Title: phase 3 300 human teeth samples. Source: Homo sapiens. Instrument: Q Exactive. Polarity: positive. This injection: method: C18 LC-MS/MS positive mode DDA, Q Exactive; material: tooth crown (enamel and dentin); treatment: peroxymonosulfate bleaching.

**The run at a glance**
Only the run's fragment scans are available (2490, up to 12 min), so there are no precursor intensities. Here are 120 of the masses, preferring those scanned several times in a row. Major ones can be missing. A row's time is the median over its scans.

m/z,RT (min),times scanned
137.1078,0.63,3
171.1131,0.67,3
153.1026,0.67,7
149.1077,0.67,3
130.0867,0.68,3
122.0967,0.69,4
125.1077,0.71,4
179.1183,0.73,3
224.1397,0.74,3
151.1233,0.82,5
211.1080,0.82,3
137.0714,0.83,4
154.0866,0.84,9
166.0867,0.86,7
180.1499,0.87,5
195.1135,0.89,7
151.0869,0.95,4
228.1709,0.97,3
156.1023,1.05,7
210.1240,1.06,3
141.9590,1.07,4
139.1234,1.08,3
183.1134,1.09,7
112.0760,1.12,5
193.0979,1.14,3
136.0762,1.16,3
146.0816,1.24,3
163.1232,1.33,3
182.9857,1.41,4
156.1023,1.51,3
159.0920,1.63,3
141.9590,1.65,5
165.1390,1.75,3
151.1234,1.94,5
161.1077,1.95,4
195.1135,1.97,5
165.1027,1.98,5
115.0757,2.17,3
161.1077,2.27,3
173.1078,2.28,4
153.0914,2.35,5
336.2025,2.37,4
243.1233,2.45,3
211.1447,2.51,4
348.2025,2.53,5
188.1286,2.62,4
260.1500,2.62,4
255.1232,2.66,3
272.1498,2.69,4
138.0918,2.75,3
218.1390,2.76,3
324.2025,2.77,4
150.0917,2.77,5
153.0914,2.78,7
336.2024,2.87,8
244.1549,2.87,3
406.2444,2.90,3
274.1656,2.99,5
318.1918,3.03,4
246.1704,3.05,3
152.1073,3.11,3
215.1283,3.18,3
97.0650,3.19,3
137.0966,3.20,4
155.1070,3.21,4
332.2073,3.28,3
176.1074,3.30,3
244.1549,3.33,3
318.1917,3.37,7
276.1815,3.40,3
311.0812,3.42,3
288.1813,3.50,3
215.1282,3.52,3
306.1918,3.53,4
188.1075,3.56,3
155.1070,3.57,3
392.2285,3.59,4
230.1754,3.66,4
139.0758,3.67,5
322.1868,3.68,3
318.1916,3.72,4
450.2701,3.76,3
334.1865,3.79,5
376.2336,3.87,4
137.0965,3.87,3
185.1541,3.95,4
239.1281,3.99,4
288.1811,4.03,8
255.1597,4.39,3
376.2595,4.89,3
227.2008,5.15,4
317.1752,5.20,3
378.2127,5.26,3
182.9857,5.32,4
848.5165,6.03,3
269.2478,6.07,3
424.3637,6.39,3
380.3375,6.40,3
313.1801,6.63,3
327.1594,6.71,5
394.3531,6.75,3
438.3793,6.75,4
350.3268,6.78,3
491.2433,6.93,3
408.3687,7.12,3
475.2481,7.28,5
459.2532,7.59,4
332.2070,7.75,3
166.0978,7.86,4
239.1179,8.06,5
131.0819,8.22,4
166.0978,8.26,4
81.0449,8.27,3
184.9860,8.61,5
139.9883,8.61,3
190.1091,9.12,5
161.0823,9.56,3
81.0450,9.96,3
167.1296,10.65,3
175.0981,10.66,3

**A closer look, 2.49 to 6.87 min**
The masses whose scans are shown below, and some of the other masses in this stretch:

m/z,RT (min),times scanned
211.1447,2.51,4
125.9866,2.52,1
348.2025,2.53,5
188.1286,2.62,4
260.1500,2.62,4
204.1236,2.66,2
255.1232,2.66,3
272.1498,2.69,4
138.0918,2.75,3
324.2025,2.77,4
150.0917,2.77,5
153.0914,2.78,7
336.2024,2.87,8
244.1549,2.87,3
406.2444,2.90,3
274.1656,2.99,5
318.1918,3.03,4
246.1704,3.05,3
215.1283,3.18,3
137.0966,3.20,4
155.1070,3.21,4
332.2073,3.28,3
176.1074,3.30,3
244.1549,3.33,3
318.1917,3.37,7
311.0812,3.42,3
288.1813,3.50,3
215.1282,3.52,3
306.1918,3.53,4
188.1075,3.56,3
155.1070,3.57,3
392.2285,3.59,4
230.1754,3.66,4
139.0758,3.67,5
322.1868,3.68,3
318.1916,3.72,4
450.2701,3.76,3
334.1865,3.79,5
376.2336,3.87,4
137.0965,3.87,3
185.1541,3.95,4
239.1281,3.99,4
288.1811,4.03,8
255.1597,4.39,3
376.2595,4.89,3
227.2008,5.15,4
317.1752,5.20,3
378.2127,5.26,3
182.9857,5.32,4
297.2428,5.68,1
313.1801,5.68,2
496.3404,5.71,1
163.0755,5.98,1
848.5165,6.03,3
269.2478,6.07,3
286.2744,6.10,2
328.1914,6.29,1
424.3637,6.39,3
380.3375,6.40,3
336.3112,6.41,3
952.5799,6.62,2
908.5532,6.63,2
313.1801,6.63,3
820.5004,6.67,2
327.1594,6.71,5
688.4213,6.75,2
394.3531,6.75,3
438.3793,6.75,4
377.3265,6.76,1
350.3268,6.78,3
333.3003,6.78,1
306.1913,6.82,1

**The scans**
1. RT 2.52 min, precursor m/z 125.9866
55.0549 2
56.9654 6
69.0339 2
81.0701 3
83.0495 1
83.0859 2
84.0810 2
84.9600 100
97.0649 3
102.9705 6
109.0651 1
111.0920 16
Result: Likely calcium adduct ion: CaC3H4NO2+.

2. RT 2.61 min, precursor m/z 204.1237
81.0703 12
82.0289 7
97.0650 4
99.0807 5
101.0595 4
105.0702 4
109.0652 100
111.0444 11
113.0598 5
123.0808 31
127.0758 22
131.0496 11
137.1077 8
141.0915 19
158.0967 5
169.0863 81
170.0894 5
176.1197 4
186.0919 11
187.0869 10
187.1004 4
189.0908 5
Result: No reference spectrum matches. Formula candidates: C9H18NO4+ 0.64. Under C9H18NO4+: peaks explained: 169.0863 C9H13O3+, 141.0915 C8H13O2+, 127.0758 C7H11O2+, 113.0598 C6H9O2+, 111.0444 C6H7O2+, 109.0652 C7H9O+, 105.0702 C8H9+, 99.0807 C6H11O+, 82.0289 C4H4NO+, 81.0703 C6H9+. Mass differences fit H2O + NH3 to 169.0863.

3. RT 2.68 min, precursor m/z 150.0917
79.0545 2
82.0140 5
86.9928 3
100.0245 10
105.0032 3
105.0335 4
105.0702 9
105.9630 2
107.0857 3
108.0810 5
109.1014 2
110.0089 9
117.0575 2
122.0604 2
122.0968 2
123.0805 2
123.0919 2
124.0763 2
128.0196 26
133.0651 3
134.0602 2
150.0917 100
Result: Composition C9H12NO+; not identified further.

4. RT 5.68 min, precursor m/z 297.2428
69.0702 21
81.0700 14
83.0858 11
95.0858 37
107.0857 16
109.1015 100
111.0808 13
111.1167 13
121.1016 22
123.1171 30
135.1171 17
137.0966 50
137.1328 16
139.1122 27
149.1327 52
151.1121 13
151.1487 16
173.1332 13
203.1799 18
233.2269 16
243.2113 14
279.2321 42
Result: Composition C18H33O3+; not identified further.
Annotated peaks: 69.0702 C5H9+; 81.0700 C6H9+; 83.0858 C6H11+; 95.0858 C7H11+; 107.0857 C8H11+; 109.1015 C8H13+; 111.0808 C7H11O+; 111.1167 C8H15+; 121.1016 C9H13+; 123.1171 C9H15+; 135.1171 C10H15+; 137.0966 C9H13O+; 137.1328 C10H17+; 139.1122 C9H15O+; 149.1327 C11H17+; 151.1121 C10H15O+; 151.1487 C11H19+; 203.1799 C15H23+; 233.2269 C17H29+ loss of CH2O2 + H2O; 243.2113 C18H27+ loss of 3 H2O; 279.2321 C18H31O2+ loss of H2O

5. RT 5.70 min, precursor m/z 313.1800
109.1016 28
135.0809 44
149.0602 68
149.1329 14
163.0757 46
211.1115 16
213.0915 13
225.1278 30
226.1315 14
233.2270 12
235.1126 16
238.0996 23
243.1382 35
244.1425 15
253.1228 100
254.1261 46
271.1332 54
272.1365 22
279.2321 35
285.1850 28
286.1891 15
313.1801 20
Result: C20H25O3+; most likely C20H24O3 as [M+H]+. No structure assigned.
Annotated peaks: 109.1016 C8H13+; 135.0809 C9H11O+; 149.0602 C9H9O2+; 149.1329 C11H17+; 163.0757 C10H11O2+; 211.1115 C15H15O+; 213.0915 C14H13O2+; 225.1278 C16H17O+ loss of C4H8O2; 235.1126 C17H15O+; 238.0996 C16H14O2+•; 243.1382 C16H19O2+ loss of C4H6O; 253.1228 C17H17O2+ loss of C3H8O; 271.1332 C17H19O3+ loss of C3H6; 285.1850 C19H25O2+ loss of CO; 313.1801 C20H25O3+ precursor

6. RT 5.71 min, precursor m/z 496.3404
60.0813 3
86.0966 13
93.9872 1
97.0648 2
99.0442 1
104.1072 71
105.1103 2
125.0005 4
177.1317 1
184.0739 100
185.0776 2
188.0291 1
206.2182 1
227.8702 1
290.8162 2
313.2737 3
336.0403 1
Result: Lipid: LPC 16:0 (C24H50NO7P, [M+H]+).
Annotated peaks: 86.0966 C5H12N+; 104.1072 C5H14NO+; 184.0739 C5H15NO4P+

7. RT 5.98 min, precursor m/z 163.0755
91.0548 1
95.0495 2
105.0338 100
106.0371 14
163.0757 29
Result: Composition C10H11O2+; not identified further. Possibly formed in the source.
Annotated peaks: 105.0338 C7H5O+ loss of C3H6O; 163.0757 C10H11O2+ precursor

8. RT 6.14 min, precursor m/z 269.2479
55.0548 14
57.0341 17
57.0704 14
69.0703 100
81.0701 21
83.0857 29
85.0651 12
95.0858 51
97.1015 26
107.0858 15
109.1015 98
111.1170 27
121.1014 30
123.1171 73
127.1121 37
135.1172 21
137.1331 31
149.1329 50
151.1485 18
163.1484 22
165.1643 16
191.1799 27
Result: Composition C17H33O2+; not identified further.
Annotated peaks: 55.0548 C4H7+; 57.0341 C3H5O+; 57.0704 C4H9+; 69.0703 C5H9+; 81.0701 C6H9+; 83.0857 C6H11+; 85.0651 C5H9O+; 95.0858 C7H11+; 97.1015 C7H13+; 107.0858 C8H11+; 109.1015 C8H13+; 111.1170 C8H15+; 121.1014 C9H13+; 123.1171 C9H15+; 127.1121 C8H15O+; 135.1172 C10H15+; 137.1331 C10H17+; 151.1485 C11H19+; 165.1643 C12H21+; 191.1799 C14H23+

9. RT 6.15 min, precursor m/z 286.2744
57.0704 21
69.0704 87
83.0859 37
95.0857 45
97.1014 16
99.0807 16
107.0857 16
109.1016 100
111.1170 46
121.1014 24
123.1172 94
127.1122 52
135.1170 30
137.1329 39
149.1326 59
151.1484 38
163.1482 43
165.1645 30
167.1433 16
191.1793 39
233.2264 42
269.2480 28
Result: Composition C17H36NO2+; not identified further.
Annotated peaks: 57.0704 C4H9+; 69.0704 C5H9+; 83.0859 C6H11+; 95.0857 C7H11+; 97.1014 C7H13+; 99.0807 C6H11O+; 107.0857 C8H11+; 109.1016 C8H13+; 111.1170 C8H15+; 121.1014 C9H13+; 123.1172 C9H15+; 127.1122 C8H15O+; 135.1170 C10H15+; 137.1329 C10H17+; 149.1326 C11H17+; 151.1484 C11H19+; 191.1793 C14H23+; 233.2264 C17H29+ loss of 2 H2O + NH3; 269.2480 C17H33O2+ loss of NH3

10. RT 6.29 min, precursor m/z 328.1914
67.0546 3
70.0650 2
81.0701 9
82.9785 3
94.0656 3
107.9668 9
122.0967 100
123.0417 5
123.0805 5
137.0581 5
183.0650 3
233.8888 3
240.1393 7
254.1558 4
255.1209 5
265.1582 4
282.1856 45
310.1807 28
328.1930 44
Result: Composition C20H26NO3+; not identified further.
Annotated peaks: 81.0701 C6H9+; 122.0967 C8H12N+; 240.1393 C16H18NO+ loss of C4H8O2; 282.1856 C19H24NO+ loss of CH2O2; 310.1807 C20H24NO2+ loss of H2O; 328.1930 C20H26NO3+ precursor

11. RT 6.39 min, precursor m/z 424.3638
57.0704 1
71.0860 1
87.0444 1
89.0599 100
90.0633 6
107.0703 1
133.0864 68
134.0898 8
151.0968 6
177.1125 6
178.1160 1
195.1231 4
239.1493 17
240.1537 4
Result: Likely Laureth-5, CCCCCCCCCCCCOCCOCCOCCOCCOCCO or a close isomer (C22H46O6, [M+NH4]+). Class: Organooxygen compounds.
Annotated peaks: 151.0968 C6H15O4+; 195.1231 C8H19O5+; 239.1493 C10H23O6+
Chance of each structure for C22H46O6 [M+NH4]+: Laureth-5, CCCCCCCCCCCCOCCOCCOCCOCCOCCO, p=0.49; CCCCCCCCCCC(C)OCCOCCOCCOCCOCCO, p=0.17; CCCCCCCCCC(CC)OCCOCCOCCOCCOCCO, p=0.09; CCCCCCCC(CCCC)OCCOCCOCCOCCOCCO, p=0.04; none of these, p=0.21

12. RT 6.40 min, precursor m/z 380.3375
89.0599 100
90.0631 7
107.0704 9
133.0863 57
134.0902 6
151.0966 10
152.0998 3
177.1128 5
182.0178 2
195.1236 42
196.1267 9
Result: Tentatively 3,6,9,12-Tetraoxatetracosan-1-ol, CCCCCCCCCCCCOCCOCCOCCOCCO or a related isomer (C20H42O5, [M+NH4]+). Class: Organooxygen compounds.
Annotated peaks: 107.0704 C4H11O3+; 151.0966 C6H15O4+; 195.1236 C8H19O5+

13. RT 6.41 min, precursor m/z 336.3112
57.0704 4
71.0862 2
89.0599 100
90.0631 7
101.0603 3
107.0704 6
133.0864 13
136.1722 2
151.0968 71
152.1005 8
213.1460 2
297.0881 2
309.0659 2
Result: Likely Triethylene Glycol Monododecyl Ether, CCCCCCCCCCCCOCCOCCOCCO or a close isomer (C18H38O4, [M+NH4]+). Class: Organooxygen compounds.
Annotated peaks: 57.0704 C4H9+; 107.0704 C4H11O3+; 151.0968 C6H15O4+

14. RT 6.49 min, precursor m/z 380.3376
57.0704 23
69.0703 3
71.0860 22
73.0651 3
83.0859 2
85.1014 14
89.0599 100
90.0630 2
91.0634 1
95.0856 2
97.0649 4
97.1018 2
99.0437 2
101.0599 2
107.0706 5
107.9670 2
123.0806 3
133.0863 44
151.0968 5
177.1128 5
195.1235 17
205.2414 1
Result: Likely 3,6,9,12-Tetraoxatetracosan-1-ol, CCCCCCCCCCCCOCCOCCOCCOCCO or a close isomer (C20H42O5, [M+NH4]+). Class: Organooxygen compounds.
Annotated peaks: 57.0704 C4H9+; 71.0860 C5H11+; 85.1014 C6H13+; 107.0706 C4H11O3+; 151.0968 C6H15O4+; 195.1235 C8H19O5+

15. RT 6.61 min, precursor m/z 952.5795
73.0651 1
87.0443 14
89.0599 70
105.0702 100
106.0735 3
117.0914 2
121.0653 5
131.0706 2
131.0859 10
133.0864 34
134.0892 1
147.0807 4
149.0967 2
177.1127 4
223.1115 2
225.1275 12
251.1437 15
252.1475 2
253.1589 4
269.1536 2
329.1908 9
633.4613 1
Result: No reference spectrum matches. No confident formula. By mass alone: 133.0864 C6H13O3+, 131.0859 C10H11+, 121.0653 C8H9O+, 105.0702 C8H9+, 89.0599 C4H9O2+, 87.0443 C4H7O2+. Commonly read as 133.0864 (polyethylene glycol unit), 89.0599 (polyethylene glycol unit), though other structures fit.

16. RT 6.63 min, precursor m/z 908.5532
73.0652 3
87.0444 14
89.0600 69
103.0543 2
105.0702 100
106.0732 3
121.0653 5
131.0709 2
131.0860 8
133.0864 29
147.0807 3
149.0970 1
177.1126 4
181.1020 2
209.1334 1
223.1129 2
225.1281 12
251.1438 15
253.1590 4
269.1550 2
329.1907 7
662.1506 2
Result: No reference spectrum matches. No confident formula. By mass alone: 133.0864 C6H13O3+, 131.0860 C10H11+, 105.0702 C8H9+, 89.0600 C4H9O2+, 87.0444 C4H7O2+. Commonly read as 133.0864 (polyethylene glycol unit), 89.0600 (polyethylene glycol unit), though other structures fit.

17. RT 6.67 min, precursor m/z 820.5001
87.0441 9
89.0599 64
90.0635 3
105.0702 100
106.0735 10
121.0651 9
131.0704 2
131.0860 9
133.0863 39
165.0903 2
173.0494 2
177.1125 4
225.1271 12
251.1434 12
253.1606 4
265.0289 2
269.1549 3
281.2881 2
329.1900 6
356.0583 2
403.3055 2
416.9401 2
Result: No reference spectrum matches. No confident formula. By mass alone: 133.0863 C6H13O3+, 131.0860 C10H11+, 121.0651 C8H9O+, 105.0702 C8H9+, 89.0599 C4H9O2+, 87.0441 C4H7O2+. Commonly read as 133.0863 (polyethylene glycol unit), 89.0599 (polyethylene glycol unit), though other structures fit.

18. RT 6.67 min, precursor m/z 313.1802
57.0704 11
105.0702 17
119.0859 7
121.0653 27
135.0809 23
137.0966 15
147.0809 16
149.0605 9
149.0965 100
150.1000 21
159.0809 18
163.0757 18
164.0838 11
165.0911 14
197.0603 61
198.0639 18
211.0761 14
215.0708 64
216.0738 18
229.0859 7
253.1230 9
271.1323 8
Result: C20H25O3+; most likely C20H24O3 as [M+H]+. No structure assigned.
Annotated peaks: 57.0704 C4H9+; 105.0702 C8H9+; 119.0859 C9H11+; 121.0653 C8H9O+; 135.0809 C9H11O+; 137.0966 C9H13O+; 147.0809 C10H11O+; 149.0605 C9H9O2+; 149.0965 C10H13O+; 159.0809 C11H11O+; 163.0757 C10H11O2+; 164.0838 C10H12O2+•; 165.0911 C10H13O2+; 197.0603 C13H9O2+; 211.0761 C14H11O2+; 215.0708 C13H11O3+ loss of C7H14; 229.0859 C14H13O3+ loss of C6H12; 253.1230 C17H17O2+ loss of C3H8O

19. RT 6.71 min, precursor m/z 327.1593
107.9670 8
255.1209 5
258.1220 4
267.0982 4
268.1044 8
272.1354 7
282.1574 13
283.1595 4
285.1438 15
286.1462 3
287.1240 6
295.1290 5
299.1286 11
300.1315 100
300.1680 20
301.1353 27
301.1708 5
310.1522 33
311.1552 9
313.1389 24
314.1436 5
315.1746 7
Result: Reads as metal adduct ion.

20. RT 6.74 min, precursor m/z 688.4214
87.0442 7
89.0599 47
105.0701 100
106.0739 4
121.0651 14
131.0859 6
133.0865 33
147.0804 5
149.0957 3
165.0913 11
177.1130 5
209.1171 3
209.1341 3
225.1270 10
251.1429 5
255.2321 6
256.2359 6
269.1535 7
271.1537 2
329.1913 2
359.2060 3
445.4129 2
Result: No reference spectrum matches. No confident formula. By mass alone: 133.0865 C6H13O3+, 131.0859 C10H11+, 121.0651 C8H9O+, 105.0701 C8H9+, 89.0599 C4H9O2+, 87.0442 C4H7O2+. Commonly read as 133.0865 (polyethylene glycol unit), 89.0599 (polyethylene glycol unit), though other structures fit.

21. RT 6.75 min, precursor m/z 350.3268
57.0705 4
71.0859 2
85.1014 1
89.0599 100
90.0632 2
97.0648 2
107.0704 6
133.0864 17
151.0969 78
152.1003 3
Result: Tentatively 2-[2-(2-tridecoxyethoxy)ethoxy]ethanol, CCCCCCCCCCCCCOCCOCCOCCO or a related isomer (C19H40O4, [M+NH4]+). Class: Organooxygen compounds.
Annotated peaks: 107.0704 C4H11O3+; 151.0969 C6H15O4+

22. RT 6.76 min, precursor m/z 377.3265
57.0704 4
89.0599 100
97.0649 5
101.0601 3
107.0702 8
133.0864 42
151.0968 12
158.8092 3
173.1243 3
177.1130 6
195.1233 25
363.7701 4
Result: Tentatively 2-[2-[2-(2-tridecoxyethoxy)ethoxy]ethoxy]ethanol, CCCCCCCCCCCCCOCCOCCOCCOCCO or a related isomer (C21H44O5, [M+H]+). Class: Organooxygen compounds.
Annotated peaks: 57.0704 C4H9+; 97.0649 C6H9O+; 107.0702 C4H11O3+; 151.0968 C6H15O4+; 195.1233 C8H19O5+
Chance of each structure for C21H44O5 [M+H]+: 2-[2-[2-(2-tridecoxyethoxy)ethoxy]ethoxy]ethanol, CCCCCCCCCCCCCOCCOCCOCCOCCO, p=0.42; none of these, p=0.58

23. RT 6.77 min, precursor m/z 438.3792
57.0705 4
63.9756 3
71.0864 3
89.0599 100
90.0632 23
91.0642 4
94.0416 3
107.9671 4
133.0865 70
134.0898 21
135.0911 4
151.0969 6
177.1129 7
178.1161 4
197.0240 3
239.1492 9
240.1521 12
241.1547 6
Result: C23H52NO6+; most likely C23H48O6 as [M+NH4]+. No structure assigned. Class: Organooxygen compounds.
Annotated peaks: 151.0969 C6H15O4+; 239.1492 C10H23O6+
Chance of each structure for C23H48O6 [M+NH4]+: 2-[2-[2-[2-(2-tridecoxyethoxy)ethoxy]ethoxy]ethoxy]ethanol, CCCCCCCCCCCCCOCCOCCOCCOCCOCCO, p=0.10; CCCCCCCCCCCC(C)OCCOCCOCCOCCOCCO (in silico), p=0.07; none of these, p=0.83

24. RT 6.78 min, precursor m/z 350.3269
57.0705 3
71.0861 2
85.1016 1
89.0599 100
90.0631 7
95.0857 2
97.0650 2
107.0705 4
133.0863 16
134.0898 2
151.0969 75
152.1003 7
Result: Tentatively 2-[2-(2-tridecoxyethoxy)ethoxy]ethanol, CCCCCCCCCCCCCOCCOCCOCCO or a related isomer (C19H40O4, [M+NH4]+). Class: Organooxygen compounds.
Annotated peaks: 107.0705 C4H11O3+; 151.0969 C6H15O4+

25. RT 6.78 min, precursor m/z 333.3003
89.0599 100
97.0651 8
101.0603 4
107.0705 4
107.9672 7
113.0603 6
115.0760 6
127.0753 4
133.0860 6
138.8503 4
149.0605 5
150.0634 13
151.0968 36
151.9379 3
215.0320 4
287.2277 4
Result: Appears at about the same time as scan 21, and the two masses fit one molecule, C19H40O4, as [M+NH4]+ there and [M+H]+ here. Tentatively 2-[2-(2-tridecoxyethoxy)ethoxy]ethanol, CCCCCCCCCCCCCOCCOCCOCCO or a related isomer (C19H40O4, [M+H]+). Class: Organooxygen compounds.
Annotated peaks: 97.0651 C6H9O+; 107.0705 C4H11O3+; 113.0603 C6H9O2+; 115.0760 C6H11O2+; 151.0968 C6H15O4+

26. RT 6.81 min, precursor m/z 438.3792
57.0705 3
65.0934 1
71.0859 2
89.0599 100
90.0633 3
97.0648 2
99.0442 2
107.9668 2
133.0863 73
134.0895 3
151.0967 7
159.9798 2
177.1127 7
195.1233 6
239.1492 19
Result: C23H52NO6+; most likely C23H48O6 as [M+NH4]+. No structure assigned. Class: Organooxygen compounds.
Annotated peaks: 151.0967 C6H15O4+; 195.1233 C8H19O5+; 239.1492 C10H23O6+
Chance of each structure for C23H48O6 [M+NH4]+: 2-[2-[2-[2-(2-tridecoxyethoxy)ethoxy]ethoxy]ethoxy]ethanol, CCCCCCCCCCCCCOCCOCCOCCOCCOCCO, p=0.13; CCCCCCCCCCCC(C)OCCOCCOCCOCCOCCO (in silico), p=0.08; CCCCCCCC(CCCCC)OCCOCCOCCOCCOCCO, p=0.03; none of these, p=0.76

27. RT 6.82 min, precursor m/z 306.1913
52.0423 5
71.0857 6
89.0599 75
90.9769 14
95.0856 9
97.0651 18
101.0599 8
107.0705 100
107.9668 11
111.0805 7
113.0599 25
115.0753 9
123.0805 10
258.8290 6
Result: Composition C14H28NO6+; not identified further.
Annotated peaks: 71.0857 C5H11+; 89.0599 C4H9O2+; 95.0856 C7H11+; 97.0651 C6H9O+; 101.0599 C5H9O2+; 107.0705 C4H11O3+; 111.0805 C7H11O+; 113.0599 C6H9O2+; 115.0753 C6H11O2+

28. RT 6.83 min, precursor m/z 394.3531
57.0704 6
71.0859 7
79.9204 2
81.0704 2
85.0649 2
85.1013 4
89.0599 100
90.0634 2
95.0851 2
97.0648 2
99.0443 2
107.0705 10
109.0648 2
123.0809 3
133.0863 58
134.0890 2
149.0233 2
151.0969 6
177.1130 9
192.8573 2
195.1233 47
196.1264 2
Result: Comes out with scan 22, and together they fit one molecule, C21H44O5, as [M+H]+ there and [M+NH4]+ here. The ion is then C21H48NO5+.
Annotated peaks: 57.0704 C4H9+; 71.0859 C5H11+; 107.0705 C4H11O3+; 151.0969 C6H15O4+; 195.1233 C8H19O5+
Chance of each structure for C21H44O5 [M+NH4]+: 2-[2-[2-(2-tridecoxyethoxy)ethoxy]ethoxy]ethanol, CCCCCCCCCCCCCOCCOCCOCCOCCO, p=0.13; 2-[2-[2-(2-tridecan-7-yloxyethoxy)ethoxy]ethoxy]ethanol, CCCCCCC(CCCCCC)OCCOCCOCCOCCO, p=0.06; CCCCCCCCCCCC(C)OCCOCCOCCOCCO (in silico), p=0.04; none of these, p=0.77

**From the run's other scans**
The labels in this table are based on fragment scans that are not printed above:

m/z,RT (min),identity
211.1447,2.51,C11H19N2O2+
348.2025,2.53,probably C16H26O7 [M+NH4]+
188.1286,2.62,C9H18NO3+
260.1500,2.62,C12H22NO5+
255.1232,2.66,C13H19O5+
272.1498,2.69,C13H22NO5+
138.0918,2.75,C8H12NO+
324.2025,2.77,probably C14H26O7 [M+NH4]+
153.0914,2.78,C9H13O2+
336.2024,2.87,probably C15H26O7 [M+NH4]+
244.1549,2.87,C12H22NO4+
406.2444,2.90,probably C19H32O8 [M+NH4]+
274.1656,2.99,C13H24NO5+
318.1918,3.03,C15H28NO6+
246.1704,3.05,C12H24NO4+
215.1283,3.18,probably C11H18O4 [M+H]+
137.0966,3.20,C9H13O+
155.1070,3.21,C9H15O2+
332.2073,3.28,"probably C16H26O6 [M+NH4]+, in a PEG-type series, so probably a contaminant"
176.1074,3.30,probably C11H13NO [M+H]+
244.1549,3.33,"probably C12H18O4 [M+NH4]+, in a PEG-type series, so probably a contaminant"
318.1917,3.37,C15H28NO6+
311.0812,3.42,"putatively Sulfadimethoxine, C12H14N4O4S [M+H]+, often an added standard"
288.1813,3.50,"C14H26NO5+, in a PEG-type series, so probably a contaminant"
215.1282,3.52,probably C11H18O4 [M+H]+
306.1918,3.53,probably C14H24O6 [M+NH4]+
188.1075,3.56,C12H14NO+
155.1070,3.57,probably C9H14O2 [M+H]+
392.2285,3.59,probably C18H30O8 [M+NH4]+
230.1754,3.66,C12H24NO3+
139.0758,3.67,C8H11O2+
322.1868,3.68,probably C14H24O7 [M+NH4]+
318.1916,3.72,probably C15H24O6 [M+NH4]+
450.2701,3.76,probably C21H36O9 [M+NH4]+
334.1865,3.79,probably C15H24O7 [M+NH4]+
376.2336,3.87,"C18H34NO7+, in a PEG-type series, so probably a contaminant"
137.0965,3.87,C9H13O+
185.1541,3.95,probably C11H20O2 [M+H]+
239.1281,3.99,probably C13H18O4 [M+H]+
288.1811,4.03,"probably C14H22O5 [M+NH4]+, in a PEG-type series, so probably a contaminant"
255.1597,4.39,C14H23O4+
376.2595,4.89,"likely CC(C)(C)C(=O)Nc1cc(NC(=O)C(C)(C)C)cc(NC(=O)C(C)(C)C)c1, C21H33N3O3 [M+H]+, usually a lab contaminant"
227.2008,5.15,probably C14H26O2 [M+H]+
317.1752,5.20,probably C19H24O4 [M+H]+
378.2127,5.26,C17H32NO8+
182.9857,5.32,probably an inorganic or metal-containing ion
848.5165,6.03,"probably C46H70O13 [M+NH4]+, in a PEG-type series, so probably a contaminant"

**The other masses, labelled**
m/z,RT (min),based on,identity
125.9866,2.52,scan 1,probably a calcium adduct ion
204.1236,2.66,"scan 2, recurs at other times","no label (perhaps background, or a peak's tail)"
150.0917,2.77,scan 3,probably C9H12NO+
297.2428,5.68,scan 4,C18H33O3+
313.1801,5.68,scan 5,probably C20H24O3 [M+H]+
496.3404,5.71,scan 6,"LPC 16:0, C24H50NO7P [M+H]+"
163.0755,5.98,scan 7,C10H11O2+
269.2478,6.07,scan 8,C17H33O2+
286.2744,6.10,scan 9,C17H36NO2+
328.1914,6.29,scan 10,C20H26NO3+
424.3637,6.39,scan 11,"likely Laureth-5 or an isomer, C22H46O6 [M+NH4]+, usually a lab contaminant"
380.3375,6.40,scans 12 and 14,"likely 3,6,9,12-Tetraoxatetracosan-1-ol or an isomer, C20H42O5 [M+NH4]+, usually a lab contaminant"
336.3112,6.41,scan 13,"likely Triethylene Glycol Monododecyl Ether or an isomer, C18H38O4 [M+NH4]+, usually a lab contaminant"
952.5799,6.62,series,"likely an ethoxylated polymer, in a series 44.026 Da apart in neutral mass"
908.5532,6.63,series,"likely an ethoxylated polymer, in a series 44.026 Da apart in neutral mass"
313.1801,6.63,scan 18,probably C20H24O3 [M+H]+
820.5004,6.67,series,"likely an ethoxylated polymer, in a series 44.026 Da apart in neutral mass"
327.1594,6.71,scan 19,probably a metal adduct ion
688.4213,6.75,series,"likely an ethoxylated polymer, in a series 44.026 Da apart in neutral mass"
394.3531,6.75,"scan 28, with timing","probably [M+NH4]+ of the molecule that gives 377.3265 (C21H44O5), usually a lab contaminant"
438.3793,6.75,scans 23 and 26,probably C23H48O6 [M+NH4]+
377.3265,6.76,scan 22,"tentatively 2-[2-[2-(2-tridecoxyethoxy)ethoxy]ethoxy]ethanol or an isomer, C21H44O5 [M+H]+, usually a lab contaminant"
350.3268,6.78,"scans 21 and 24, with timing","probably [M+NH4]+ of the molecule that gives 333.3003 (tentatively 2-[2-(2-tridecoxyethoxy)ethoxy]ethanol or an isomer), usually a lab contaminant"
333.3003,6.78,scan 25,"tentatively 2-[2-(2-tridecoxyethoxy)ethoxy]ethanol or an isomer, C19H40O4 [M+H]+, usually a lab contaminant"
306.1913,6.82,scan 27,C14H28NO6+

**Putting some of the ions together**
- At 6.76 min, 2 masses probably come from one molecule, tentatively 2-[2-[2-(2-tridecoxyethoxy)ethoxy]ethoxy]ethanol or an isomer (C21H44O5), usually a lab contaminant: 377.3265 [M+H]+ and 394.3531 [M+NH4]+.
- At 6.78 min, 2 masses probably come from one molecule, tentatively 2-[2-(2-tridecoxyethoxy)ethoxy]ethanol or an isomer (C19H40O4), usually a lab contaminant: 333.3003 [M+H]+ and 350.3268 [M+NH4]+.